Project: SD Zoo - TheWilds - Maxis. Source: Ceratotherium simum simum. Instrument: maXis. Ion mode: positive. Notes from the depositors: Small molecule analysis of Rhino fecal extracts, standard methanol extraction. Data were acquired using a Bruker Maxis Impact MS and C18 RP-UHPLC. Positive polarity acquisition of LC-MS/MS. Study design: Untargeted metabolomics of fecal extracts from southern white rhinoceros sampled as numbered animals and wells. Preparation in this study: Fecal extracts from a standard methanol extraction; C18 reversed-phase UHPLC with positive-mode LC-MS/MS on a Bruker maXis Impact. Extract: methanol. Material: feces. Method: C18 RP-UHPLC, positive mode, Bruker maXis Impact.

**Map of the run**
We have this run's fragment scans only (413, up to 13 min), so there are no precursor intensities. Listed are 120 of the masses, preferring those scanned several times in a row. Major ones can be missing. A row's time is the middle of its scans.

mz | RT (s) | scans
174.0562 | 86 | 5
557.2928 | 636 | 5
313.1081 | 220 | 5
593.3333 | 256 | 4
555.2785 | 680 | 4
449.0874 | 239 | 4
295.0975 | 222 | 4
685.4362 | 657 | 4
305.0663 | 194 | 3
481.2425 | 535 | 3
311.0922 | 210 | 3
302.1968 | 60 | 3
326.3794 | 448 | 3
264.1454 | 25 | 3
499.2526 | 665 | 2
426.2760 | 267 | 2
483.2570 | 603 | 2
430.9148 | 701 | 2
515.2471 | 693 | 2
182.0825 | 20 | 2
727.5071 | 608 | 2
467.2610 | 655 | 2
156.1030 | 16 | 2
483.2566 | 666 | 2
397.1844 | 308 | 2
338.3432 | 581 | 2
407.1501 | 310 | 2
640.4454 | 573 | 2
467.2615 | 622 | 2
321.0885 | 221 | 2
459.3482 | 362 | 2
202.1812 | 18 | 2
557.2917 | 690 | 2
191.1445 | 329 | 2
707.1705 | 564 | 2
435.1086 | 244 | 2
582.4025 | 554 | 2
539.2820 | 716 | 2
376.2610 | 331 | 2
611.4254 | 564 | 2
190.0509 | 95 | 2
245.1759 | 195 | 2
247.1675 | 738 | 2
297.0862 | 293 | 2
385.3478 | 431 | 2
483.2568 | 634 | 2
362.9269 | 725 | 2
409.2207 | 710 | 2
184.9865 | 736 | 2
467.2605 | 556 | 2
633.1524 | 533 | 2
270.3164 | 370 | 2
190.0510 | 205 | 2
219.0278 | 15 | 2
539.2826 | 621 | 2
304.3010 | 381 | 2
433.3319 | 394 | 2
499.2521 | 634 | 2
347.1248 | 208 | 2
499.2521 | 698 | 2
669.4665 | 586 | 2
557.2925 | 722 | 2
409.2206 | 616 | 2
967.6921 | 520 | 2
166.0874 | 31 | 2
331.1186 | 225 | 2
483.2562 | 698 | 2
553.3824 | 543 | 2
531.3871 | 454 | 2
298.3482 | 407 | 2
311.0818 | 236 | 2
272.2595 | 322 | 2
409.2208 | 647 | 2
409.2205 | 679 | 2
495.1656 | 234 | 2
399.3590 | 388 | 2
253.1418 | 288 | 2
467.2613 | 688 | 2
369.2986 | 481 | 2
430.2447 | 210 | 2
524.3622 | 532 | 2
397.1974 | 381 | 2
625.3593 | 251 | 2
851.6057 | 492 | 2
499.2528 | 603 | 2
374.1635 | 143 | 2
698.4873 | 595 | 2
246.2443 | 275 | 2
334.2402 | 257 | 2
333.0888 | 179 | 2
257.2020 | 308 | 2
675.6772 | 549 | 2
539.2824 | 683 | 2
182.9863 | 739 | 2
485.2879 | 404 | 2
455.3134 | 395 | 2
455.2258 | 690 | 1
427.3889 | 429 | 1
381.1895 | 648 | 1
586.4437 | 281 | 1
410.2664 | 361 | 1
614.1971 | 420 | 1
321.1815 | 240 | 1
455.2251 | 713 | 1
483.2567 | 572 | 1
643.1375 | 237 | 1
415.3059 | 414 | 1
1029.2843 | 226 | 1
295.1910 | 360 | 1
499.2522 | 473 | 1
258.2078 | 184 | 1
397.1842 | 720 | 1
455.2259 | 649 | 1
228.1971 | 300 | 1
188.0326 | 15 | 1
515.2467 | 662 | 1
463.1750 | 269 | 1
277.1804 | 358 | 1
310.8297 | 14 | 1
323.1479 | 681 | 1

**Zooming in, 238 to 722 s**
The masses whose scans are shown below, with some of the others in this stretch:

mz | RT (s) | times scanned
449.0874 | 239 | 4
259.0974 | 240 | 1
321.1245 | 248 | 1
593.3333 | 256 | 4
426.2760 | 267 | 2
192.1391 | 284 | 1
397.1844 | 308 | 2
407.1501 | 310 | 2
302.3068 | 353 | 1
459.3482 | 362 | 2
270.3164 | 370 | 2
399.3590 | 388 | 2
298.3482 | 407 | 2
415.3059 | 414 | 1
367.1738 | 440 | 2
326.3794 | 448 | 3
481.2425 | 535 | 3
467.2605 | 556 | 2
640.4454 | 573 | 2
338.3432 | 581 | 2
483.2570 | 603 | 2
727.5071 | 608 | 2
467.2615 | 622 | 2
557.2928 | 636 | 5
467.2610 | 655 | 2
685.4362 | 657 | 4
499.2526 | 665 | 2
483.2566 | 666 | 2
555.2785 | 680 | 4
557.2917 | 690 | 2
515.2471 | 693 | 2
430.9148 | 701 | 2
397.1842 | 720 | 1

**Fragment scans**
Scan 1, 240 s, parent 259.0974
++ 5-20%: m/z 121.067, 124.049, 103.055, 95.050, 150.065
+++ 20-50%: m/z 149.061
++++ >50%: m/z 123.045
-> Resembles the [M+H]+ spectrum of Equol (Oc1ccc(C2COc3cc(O)ccc3C2)cc1, m/z 243.1016); the precursor differs by +O. Likely C15H14O4, observed as [M+H]+. Suggests an extra oxygen (hydroxylated or oxidized form). The formula is firmer than the structure.
Annotated peaks:
95.050: C6H7O+
103.055: C8H7+
121.067: C8H9O+
149.061: C9H9O2+

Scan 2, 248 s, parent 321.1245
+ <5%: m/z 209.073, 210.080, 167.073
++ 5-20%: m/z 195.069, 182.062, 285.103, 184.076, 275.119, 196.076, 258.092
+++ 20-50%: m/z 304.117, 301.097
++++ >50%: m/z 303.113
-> Ion C19H17N2O3+, likely [M+H]+ of C19H16N2O3; structure open. Likely class: Benzene and substituted derivatives.
Annotated peaks:
167.073: C9H11O3+
182.062: C12H8NO+
184.076: C12H10NO+
258.092: C18H12NO+ (CH5NO2 lost)
275.119: C18H15N2O+ (CH2O2 lost)
285.103: C19H13N2O+ (2 H2O lost)
303.113: C19H15N2O2+ (H2O lost)
Chance of each structure for C19H16N2O3 [M+H]+:
0.45 2-[4-(4-hydroxyanilino)anilino]benzoic acid, O=C(O)c1ccccc1Nc1ccc(Nc2ccc(O)cc2)cc1
0.03 O=C(O)c1ccccc1Nc1cccc(Nc2cccc(O)c2)c1 (in silico)
0.52 other

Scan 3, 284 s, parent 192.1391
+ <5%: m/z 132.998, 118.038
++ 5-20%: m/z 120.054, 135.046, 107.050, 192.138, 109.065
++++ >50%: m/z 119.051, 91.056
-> The ion is C12H18NO+. Likely class: Benzene and substituted derivatives.
Annotated peaks:
91.056: C7H7+
107.050: C7H7O+ (C5H11N lost)
109.065: C7H9O+ (C5H9N lost)
119.051: C8H7O+ (C4H11N lost)
192.138: precursor

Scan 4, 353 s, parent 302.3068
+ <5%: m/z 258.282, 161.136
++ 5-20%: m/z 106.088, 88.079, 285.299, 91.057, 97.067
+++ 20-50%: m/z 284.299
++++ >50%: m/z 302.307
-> The ion is C18H40NO2+.
Annotated peaks:
97.067: C6H9O+
258.282: C16H36NO+ (C2H4O lost)
284.299: C18H38NO+ (H2O lost)
302.307: precursor

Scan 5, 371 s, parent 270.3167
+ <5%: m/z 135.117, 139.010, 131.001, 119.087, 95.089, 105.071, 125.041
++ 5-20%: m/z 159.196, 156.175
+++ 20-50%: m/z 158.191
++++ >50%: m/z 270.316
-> Likely Dimethyldioctylammonium, CCCCCCCC[N+](C)(C)CCCCCCCC (C18H40N, [M]+). Likely class: Organonitrogen compounds.
Annotated peaks:
156.175: C10H22N+
158.191: C10H24N+
270.316: precursor
Chance of each structure for C18H40N [M]+:
0.80 Dimethyldioctylammonium, CCCCCCCC[N+](C)(C)CCCCCCCC
0.20 other

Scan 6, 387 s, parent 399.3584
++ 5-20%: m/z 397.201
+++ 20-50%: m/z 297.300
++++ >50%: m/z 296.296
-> Likely pendecamaine, CCCCCCCCCCCCCCCC(=O)NCCC[N+](C)(C)CC(=O)[O-] or a close isomer (C23H46N2O3, [M+H]+). Likely class: Carboxylic acids and derivatives.
Annotated peaks:
296.296: C19H38NO+

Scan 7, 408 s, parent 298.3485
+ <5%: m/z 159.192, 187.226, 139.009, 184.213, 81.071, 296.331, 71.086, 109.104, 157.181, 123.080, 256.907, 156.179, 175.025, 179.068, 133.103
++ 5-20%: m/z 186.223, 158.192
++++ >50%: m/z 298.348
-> The ion is C20H44N+.
Annotated peaks:
71.086: C5H11+
158.192: C10H24N+
186.223: C12H28N+
298.348: precursor

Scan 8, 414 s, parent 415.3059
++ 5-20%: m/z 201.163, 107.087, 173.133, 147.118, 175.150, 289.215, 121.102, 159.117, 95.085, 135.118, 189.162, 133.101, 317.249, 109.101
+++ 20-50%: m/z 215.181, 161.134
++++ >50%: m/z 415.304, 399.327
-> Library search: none. No formula scored well. By mass alone: 161.134 C12H17+, 147.118 C11H15+, 121.102 C9H13+, 107.087 C8H11+.

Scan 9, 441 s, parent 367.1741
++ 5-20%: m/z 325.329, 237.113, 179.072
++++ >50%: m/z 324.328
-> Tentative composition C17H28NaO7+. This spectrum alone may not be enough to confirm it. Much of the strong signal is not assigned to this ion.

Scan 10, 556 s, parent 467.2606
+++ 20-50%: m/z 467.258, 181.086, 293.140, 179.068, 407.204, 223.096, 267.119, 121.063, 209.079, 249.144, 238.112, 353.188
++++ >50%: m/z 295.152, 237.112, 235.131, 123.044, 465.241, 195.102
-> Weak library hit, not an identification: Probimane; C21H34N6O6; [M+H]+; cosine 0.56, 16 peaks. No formula scored well.

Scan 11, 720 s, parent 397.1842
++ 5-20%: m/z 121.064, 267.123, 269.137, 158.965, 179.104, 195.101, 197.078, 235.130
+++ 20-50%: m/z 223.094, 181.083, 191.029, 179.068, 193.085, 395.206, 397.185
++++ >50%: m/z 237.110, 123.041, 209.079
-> Ion C18H30NaO8+, likely [M+Na]+ of C18H30O8; structure open. A better scan would help confirm this.
Annotated peaks:
121.064: C6H10NaO+
179.104: C9H16NaO2+
193.085: C9H14NaO3+
195.101: C9H16NaO3+
223.094: C10H16NaO4+
235.130: C12H20NaO3+
269.137: C12H22NaO5+
397.185: precursor

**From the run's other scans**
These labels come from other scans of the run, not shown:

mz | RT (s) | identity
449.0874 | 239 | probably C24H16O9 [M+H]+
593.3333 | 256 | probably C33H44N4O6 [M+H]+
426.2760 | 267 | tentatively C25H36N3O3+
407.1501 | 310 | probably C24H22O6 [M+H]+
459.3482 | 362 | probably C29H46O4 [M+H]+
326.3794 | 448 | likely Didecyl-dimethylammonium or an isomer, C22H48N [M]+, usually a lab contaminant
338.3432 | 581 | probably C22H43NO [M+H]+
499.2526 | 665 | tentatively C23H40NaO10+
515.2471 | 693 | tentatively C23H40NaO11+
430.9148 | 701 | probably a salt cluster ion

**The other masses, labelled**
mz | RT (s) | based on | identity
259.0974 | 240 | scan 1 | probably C15H14O4 [M+H]+
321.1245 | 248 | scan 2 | probably C19H16N2O3 [M+H]+
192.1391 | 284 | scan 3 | C12H18NO+
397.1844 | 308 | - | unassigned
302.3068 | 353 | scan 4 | C18H40NO2+
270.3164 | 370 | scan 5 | likely Dimethyldioctylammonium, C18H40N [M]+, usually a lab contaminant
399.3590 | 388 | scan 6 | likely pendecamaine or an isomer, C23H46N2O3 [M+H]+, usually a lab contaminant
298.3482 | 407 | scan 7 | C20H44N+
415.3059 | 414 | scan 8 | unassigned
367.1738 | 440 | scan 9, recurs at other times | tentatively C17H28NaO7+ (the spectrum may be mixed) (perhaps background, or a peak's tail)
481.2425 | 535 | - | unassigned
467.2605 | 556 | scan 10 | unassigned
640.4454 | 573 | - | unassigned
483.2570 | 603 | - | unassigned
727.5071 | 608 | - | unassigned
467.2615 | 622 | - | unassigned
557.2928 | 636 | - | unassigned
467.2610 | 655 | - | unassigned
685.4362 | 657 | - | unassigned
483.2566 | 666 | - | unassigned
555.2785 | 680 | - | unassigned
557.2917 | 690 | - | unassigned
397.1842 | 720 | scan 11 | probably C18H30O8 [M+Na]+